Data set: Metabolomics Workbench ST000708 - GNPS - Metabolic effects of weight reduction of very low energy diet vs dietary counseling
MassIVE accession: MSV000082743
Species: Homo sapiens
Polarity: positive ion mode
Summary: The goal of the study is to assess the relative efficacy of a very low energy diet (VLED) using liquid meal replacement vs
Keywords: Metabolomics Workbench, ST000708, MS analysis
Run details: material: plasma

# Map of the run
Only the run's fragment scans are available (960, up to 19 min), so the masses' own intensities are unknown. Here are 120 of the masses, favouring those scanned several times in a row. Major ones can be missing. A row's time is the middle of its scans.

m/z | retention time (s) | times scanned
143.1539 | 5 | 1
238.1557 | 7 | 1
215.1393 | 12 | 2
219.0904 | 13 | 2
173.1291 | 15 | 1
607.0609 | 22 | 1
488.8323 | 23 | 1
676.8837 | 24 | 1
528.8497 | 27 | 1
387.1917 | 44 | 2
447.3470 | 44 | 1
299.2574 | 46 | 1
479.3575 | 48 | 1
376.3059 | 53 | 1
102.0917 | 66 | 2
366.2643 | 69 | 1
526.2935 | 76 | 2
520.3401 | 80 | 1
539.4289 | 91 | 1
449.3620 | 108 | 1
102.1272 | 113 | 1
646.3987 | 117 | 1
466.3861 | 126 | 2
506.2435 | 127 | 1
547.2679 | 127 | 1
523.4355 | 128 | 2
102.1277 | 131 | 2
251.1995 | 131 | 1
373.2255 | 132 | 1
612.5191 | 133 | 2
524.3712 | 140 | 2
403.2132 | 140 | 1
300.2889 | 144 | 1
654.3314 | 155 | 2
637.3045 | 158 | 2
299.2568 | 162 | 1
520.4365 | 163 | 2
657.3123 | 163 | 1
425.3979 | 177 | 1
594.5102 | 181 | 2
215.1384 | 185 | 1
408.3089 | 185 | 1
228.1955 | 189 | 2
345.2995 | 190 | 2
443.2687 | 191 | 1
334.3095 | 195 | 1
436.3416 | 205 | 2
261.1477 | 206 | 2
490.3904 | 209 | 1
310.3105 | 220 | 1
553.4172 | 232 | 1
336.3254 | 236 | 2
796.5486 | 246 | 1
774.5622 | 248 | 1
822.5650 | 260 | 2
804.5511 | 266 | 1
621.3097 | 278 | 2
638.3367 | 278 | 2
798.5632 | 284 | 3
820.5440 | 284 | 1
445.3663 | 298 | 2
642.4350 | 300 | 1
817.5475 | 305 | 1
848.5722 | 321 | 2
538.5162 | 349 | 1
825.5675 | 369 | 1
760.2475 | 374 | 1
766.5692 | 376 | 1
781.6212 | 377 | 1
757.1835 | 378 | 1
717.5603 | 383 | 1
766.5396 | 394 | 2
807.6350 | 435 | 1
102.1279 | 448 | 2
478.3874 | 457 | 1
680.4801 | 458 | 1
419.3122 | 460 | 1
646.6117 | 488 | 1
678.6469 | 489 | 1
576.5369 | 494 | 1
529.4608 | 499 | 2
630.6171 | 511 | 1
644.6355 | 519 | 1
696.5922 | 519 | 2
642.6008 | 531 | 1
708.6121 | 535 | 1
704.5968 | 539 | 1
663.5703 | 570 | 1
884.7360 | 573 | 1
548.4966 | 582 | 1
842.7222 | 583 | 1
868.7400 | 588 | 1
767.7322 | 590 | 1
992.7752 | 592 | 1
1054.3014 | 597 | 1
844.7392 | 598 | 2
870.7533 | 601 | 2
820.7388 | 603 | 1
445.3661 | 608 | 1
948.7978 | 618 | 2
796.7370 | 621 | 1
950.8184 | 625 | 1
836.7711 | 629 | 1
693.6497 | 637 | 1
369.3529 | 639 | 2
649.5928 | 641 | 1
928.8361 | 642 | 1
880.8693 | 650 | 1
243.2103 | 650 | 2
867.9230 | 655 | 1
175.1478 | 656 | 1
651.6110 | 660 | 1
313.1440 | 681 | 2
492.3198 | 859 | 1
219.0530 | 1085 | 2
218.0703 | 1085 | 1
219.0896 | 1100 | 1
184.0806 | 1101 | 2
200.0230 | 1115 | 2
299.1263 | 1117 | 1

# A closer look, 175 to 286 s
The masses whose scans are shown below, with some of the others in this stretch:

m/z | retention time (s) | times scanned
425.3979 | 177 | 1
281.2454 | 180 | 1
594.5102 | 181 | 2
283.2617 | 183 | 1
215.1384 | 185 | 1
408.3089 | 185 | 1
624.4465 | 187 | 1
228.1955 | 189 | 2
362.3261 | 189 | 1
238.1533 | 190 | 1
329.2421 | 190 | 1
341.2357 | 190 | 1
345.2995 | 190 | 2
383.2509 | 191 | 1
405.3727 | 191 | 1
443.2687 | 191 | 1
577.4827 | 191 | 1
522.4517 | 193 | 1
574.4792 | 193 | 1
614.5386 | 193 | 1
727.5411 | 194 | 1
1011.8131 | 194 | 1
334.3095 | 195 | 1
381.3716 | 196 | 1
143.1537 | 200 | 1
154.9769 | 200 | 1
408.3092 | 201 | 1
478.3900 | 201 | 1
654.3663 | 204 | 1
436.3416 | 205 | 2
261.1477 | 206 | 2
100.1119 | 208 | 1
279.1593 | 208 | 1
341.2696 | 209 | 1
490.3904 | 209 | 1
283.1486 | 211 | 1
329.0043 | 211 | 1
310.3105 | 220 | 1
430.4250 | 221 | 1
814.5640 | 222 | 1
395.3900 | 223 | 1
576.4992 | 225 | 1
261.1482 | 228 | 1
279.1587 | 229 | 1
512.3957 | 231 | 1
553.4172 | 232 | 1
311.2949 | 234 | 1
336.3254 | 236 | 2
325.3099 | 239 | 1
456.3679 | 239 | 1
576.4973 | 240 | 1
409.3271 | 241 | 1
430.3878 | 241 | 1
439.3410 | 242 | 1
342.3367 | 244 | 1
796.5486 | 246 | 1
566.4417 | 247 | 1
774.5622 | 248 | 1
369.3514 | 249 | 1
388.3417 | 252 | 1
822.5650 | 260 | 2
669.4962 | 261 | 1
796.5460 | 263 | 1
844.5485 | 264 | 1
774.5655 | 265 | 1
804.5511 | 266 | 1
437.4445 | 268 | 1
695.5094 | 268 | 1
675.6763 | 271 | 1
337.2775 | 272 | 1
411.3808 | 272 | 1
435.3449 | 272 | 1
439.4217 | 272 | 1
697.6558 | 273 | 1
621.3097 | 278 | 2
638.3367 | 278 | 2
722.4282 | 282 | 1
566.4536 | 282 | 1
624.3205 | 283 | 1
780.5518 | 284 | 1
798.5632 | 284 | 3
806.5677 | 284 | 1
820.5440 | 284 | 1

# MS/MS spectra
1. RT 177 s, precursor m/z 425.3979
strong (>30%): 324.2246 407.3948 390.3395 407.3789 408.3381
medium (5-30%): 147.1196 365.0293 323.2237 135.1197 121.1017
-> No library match. Formula: undetermined. Low-mass fragments fit 121.1017 C9H13+.

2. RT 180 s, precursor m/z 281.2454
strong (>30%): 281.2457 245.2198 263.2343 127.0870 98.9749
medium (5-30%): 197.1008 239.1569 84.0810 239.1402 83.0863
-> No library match. Formula: undetermined. Neutral losses: H2O to 263.2343.

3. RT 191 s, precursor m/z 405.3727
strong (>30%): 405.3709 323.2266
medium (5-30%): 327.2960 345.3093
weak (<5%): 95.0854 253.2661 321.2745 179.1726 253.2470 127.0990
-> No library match. Formula: undetermined. Low-mass fragments fit 95.0854 C7H11+.

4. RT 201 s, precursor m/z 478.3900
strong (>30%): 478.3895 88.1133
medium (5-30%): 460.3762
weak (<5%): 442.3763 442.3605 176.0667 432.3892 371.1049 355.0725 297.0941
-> The ion is C29H52NO4+. A better scan would help confirm this.

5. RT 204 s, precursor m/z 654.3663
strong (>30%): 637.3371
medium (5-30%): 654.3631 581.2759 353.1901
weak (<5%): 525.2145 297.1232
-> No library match. Candidate ion formulas, none certain: C28H57NNaO14+ 0.18. Neutral losses: NH3 to 637.3371.

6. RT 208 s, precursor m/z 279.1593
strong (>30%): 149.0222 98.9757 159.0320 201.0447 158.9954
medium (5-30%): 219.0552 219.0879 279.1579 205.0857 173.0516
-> Reads as calcium adduct ion (CaC10H27N2O4+). (p = 0.73)

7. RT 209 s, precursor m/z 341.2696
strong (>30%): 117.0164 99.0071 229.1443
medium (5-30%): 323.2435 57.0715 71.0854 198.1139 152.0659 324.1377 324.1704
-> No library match. Formula: undetermined. Low-mass fragments fit 99.0071 C4H3O3+, 71.0854 C5H11+.

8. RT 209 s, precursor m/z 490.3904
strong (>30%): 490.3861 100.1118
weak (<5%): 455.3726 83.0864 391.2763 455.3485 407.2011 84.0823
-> Likely formula C30H51NO4 ([M+H]+, ion C30H52NO4+). (p = 0.87).
Peak formulas, by exact mass:
490.3861: precursor
100.1118: C6H14N+
83.0864: C6H11+

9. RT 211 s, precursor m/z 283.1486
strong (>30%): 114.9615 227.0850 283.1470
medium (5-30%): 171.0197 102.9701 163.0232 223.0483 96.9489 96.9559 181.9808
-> Best ion formula, uncertain: C12H28O3PS+. (p = 0.63). Class: Organic phosphoric acids and derivatives.
Peak formulas, by exact mass:
283.1470: precursor
227.0850: C8H20O3PS+
114.9615: H4O3PS+

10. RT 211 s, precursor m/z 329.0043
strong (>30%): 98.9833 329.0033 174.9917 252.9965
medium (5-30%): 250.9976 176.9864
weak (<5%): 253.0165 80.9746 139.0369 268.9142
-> Best ion formula, uncertain: C9H19Cl3O4P+. The selected precursor is its M+2 isotope peak. (p = 0.79)

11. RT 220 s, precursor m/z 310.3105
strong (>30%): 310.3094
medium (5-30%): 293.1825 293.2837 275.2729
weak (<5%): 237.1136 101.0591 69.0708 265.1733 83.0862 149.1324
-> Best ion formula, uncertain: C20H40NO+.

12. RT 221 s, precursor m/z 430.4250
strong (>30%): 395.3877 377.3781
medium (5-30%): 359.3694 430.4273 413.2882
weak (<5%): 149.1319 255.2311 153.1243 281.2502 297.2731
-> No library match. Candidate ion formulas, none certain: C26H56NO3+ 0.54. Top candidate: [M+H]+ of C26H55NO3. Under C26H56NO3+: fragment formulas: 395.3877 C26H51O2+, 377.3781 C26H49O+, 149.1319 C11H17+. Neutral losses: H2O + NH3 to 395.3877.

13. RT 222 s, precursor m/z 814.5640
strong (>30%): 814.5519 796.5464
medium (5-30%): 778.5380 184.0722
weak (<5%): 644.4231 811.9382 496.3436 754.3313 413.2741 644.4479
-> Best ion formula, uncertain: C44H81NO10P+. (p = 0.83). Class: Glycerophospholipids.
Peak formulas, by exact mass:
814.5519: precursor
796.5464: C44H79NO9P+
778.5380: C44H77NO8P+
184.0722: C5H15NO4P+

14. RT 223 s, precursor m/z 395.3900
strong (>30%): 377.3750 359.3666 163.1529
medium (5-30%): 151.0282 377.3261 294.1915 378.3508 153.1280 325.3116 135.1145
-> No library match. Formula: undetermined. Neutral losses: 2 H2O to 359.3666. Low-mass fragments fit 153.1280 C10H17O+.

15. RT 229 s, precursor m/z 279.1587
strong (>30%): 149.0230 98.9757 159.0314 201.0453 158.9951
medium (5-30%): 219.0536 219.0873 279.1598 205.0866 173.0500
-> Reads as calcium adduct ion (CaC10H27N2O4+). (p = 0.73)

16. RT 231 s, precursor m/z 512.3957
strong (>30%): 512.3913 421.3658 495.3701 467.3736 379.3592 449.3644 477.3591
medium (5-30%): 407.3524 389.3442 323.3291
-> Likely formula C29H50O6 ([M+NH4]+, ion C29H54NO6+). (p = 0.88).
Peak formulas, by exact mass:
512.3913: precursor
495.3701: C29H51O6+
477.3591: C29H49O5+
467.3736: C28H51O5+
449.3644: C28H49O4+
421.3658: C27H49O3+
407.3524: C26H47O3+
323.3291: C22H43O+

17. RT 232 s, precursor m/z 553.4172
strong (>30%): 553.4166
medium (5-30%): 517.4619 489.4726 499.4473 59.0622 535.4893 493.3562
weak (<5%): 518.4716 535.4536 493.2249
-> Best ion formula, uncertain: C31H57N2O6+. This ion alone may not settle the call.

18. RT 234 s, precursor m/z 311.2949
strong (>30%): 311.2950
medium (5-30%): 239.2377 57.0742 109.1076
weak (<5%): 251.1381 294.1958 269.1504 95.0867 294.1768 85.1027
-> The ion is C20H39O2+.

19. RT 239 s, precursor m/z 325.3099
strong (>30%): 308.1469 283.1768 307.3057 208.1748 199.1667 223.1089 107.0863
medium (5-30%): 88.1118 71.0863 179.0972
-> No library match. Formula: undetermined. Low-mass fragments fit 107.0863 C8H11+, 88.1118 C5H14N+, 71.0863 C5H11+.

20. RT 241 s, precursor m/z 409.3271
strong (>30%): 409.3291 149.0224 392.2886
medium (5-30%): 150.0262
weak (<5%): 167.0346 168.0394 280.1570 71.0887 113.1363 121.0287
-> Best ion formula, uncertain: C23H46NaO4+. This ion alone may not settle the call.

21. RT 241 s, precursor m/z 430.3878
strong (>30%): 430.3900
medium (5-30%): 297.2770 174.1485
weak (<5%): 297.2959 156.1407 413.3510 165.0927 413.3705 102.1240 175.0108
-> Best ion formula, uncertain: C25H52NO4+. A better scan would help confirm this. (p = 0.78).
Peak formulas, by exact mass:
430.3900: precursor
297.2770: C19H37O2+
174.1485: C9H20NO2+

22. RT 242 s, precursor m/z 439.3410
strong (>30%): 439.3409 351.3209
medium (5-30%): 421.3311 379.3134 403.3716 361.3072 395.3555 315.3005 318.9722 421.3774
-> Best ion formula, uncertain: C26H47O5+.

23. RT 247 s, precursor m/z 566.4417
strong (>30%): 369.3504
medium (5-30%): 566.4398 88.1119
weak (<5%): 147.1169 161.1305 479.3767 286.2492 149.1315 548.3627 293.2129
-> Tentatively cholesteryl galactoside, CC(C)CCCC(C)C1CCC2C3CC=C4CC(OC5OC(CO)C(O)C(O)C5O)CCC4(C)C3CCC12C or a related isomer (C33H56O6, [M+NH4]+). (p = 0.65). Class: Steroids and steroid derivatives.
Peak formulas, by exact mass:
566.4398: precursor
369.3504: C27H45+

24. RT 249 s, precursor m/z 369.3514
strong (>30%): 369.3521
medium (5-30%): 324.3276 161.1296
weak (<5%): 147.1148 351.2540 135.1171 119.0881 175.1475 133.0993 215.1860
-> Best ion formula, uncertain: C27H45+. May be an in-source fragment.

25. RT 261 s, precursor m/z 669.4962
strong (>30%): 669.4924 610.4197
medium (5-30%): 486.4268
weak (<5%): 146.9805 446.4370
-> A weak lead: SM 30:1;O2, C35H71N2O6P, [M+Na]+. (p = 0.54).
Peak formulas, by exact mass:
669.4924: precursor
610.4197: C32H62NNaO6P+

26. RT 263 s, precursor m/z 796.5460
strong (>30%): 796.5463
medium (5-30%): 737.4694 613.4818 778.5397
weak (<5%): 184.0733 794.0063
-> A weak lead: PC 34:2;O, C42H80NO9P, [M+Na]+. This ion alone may not settle the call. (p = 0.70).
Peak formulas, by exact mass:
796.5463: precursor
778.5397: C42H78NNaO8P+
737.4694: C39H71NaO9P+

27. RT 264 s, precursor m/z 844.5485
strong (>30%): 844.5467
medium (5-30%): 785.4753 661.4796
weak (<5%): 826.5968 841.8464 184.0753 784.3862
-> Probably PC 38:6;O, C46H80NO9P, as [M+Na]+. (p = 0.79).
Peak formulas, by exact mass:
844.5467: precursor
785.4753: C43H71NaO9P+

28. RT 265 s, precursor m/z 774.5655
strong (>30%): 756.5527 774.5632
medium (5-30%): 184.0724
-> Comes out with scan 26, and together they fit one molecule, C42H80NO9P, as [M+Na]+ there and [M+H]+ here. Probably PC 34:2;O, C42H80NO9P, as [M+H]+. (p = 0.75).
Peak formulas, by exact mass:
774.5632: precursor
756.5527: C42H79NO8P+
184.0724: C5H15NO4P+

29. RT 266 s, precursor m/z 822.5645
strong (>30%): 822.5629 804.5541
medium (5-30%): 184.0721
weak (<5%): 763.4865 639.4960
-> Comes out with scan 27, and the two masses fit one molecule, C46H80NO9P, as [M+Na]+ there and [M+H]+ here. Probably PC 38:6;O, C46H80NO9P, as [M+H]+. (p = 0.83).
Peak formulas, by exact mass:
822.5629: precursor
804.5541: C46H79NO8P+
184.0721: C5H15NO4P+

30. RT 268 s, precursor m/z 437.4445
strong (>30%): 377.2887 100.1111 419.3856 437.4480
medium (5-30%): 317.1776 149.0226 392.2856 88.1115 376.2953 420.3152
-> Best ion formula, uncertain: C28H57N2O+. A better scan would help confirm this.

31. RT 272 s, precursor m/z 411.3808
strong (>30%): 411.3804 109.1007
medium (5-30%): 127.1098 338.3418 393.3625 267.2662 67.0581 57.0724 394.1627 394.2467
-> Best ion formula, uncertain: C26H51O3+. A better scan would help confirm this. (p = 0.77).
Peak formulas, by exact mass:
411.3804: precursor
267.2662: C18H35O+
109.1007: C8H13+

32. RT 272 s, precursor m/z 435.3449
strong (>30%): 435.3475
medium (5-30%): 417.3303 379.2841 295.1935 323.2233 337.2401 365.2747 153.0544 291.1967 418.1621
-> Best ion formula, uncertain: C27H47O4+. A better scan would help confirm this.

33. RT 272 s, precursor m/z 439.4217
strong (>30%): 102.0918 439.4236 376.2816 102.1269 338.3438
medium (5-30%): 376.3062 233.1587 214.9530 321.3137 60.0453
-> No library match. Formula: undetermined. Low-mass fragments fit 102.1269 C6H16N+, 102.0918 C5H12NO+, 60.0453 C2H6NO+.

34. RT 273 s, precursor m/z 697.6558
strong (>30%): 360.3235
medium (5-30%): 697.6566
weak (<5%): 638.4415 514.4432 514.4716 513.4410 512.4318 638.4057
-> Best ion formula, uncertain: C44H86N2NaO2+. (p = 0.89)

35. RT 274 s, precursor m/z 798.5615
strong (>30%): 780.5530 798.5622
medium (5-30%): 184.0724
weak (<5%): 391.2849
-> Likely formula C44H80NO9P ([M+H]+, ion C44H81NO9P+). (p = 0.83). Class: Glycerophospholipids.
Peak formulas, by exact mass:
798.5622: precursor
780.5530: C44H79NO8P+
184.0724: C5H15NO4P+

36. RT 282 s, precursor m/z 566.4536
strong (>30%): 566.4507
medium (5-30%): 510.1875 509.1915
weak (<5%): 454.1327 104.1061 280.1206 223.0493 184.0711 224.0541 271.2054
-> Best ion formula, uncertain: C30H65NO6P+.

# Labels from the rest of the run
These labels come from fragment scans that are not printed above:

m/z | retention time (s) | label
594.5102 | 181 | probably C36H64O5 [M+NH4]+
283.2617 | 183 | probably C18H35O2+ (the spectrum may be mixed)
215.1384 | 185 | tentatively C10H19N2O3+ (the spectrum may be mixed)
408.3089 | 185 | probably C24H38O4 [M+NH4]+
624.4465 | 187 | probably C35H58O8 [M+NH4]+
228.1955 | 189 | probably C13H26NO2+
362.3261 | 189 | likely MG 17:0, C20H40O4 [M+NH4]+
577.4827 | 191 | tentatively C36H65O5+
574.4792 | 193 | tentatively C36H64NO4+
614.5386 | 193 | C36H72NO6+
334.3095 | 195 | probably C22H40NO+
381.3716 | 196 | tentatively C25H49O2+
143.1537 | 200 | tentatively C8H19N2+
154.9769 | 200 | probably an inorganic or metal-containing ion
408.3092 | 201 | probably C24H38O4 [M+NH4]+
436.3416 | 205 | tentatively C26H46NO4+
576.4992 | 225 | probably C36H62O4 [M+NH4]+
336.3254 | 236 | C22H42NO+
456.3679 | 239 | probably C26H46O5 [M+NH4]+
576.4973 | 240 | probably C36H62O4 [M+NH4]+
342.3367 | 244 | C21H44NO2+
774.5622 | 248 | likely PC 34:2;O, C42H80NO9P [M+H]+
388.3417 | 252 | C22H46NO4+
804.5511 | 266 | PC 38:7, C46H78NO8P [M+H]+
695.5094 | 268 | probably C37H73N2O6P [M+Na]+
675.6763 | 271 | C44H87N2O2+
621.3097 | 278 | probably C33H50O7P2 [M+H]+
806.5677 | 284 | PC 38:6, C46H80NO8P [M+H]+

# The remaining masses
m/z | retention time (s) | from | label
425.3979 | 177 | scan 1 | no label
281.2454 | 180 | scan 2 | no label
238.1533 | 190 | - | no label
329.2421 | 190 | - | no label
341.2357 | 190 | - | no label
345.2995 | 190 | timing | probably [M+H]+ of the molecule that gives 362.3261 (likely MG 17:0)
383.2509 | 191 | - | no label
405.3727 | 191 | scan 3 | no label
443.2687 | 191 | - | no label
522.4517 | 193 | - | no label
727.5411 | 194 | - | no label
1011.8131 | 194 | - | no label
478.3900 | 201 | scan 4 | probably C29H52NO4+
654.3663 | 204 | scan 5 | no label
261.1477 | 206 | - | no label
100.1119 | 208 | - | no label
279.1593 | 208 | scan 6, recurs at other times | probably a calcium adduct ion (perhaps background, or a peak's tail)
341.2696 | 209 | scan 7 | no label
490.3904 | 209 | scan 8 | probably C30H51NO4 [M+H]+
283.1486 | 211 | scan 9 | tentatively C12H28O3PS+
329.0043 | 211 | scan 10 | perhaps an isotope peak of C9H19Cl3O4P+
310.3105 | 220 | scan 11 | tentatively C20H40NO+
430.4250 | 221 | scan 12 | no label
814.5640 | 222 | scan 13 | tentatively C44H81NO10P+
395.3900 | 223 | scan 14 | no label
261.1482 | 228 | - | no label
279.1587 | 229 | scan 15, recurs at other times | probably a calcium adduct ion (perhaps background, or a peak's tail)
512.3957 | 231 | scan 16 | probably C29H50O6 [M+NH4]+
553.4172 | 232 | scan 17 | tentatively C31H57N2O6+
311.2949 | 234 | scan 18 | probably C20H39O2+
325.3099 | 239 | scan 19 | no label
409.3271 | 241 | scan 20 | tentatively C23H46NaO4+
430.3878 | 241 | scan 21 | tentatively C25H52NO4+
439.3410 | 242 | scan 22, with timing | probably [M+H]+ of the molecule that gives 456.3679 (C26H46O5)
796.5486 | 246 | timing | probably [M+Na]+ of the molecule that gives 774.5622 (likely PC 34:2;O)
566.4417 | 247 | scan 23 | tentatively cholesteryl galactoside or an isomer, C33H56O6 [M+NH4]+
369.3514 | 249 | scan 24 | tentatively C27H45+
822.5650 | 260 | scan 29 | likely PC 38:6;O, C46H80NO9P [M+H]+
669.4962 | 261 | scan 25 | tentatively SM 30:1;O2, C35H71N2O6P [M+Na]+
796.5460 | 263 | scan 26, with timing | probably [M+Na]+ of the molecule that gives 774.5655 (likely PC 34:2;O)
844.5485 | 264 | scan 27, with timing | probably [M+Na]+ of the molecule that gives 822.5650 (likely PC 38:6;O)
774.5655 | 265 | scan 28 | likely PC 34:2;O, C42H80NO9P [M+H]+
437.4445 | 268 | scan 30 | tentatively C28H57N2O+
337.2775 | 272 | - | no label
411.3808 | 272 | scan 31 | tentatively C26H51O3+
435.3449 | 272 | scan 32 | tentatively C27H47O4+
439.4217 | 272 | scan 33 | no label
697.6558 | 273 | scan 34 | tentatively C44H86N2NaO2+
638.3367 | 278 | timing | probably [M+NH4]+ of the molecule that gives 621.3097 (C33H50O7P2)
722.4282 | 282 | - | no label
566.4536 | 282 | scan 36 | tentatively C30H65NO6P+
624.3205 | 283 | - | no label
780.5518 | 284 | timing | probably [M+H-H2O]+ of the molecule that gives 798.5632 (C44H80NO9P)
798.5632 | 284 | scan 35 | probably C44H80NO9P [M+H]+
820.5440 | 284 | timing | probably [M+Na]+ of the molecule that gives 798.5632 (C44H80NO9P)

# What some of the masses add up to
- At 189 s, 2 masses probably come from one molecule, likely MG 17:0 (C20H40O4): 362.3261 [M+NH4]+ and 345.2995 [M+H]+.
- At 239 s, 2 masses probably come from one molecule, C26H46O5: 456.3679 [M+NH4]+ and 439.3410 [M+H]+.
- At 248 s, 2 masses probably come from one molecule, likely PC 34:2;O (C42H80NO9P): 774.5622 [M+H]+ and 796.5486 [M+Na]+.
- At 260 s, 2 masses probably come from one molecule, likely PC 38:6;O (C46H80NO9P): 822.5650 [M+H]+ and 844.5485 [M+Na]+.
- At 265 s, 2 masses probably come from one molecule, likely PC 34:2;O (C42H80NO9P): 774.5655 [M+H]+ and 796.5460 [M+Na]+.
- At 278 s, 2 masses probably come from one molecule, C33H50O7P2: 621.3097 [M+H]+ and 638.3367 [M+NH4]+.
- At 284 s, 3 masses probably come from one molecule, C44H80NO9P: 798.5632 [M+H]+, 820.5440 [M+Na]+ and 780.5518 [M+H-H2O]+.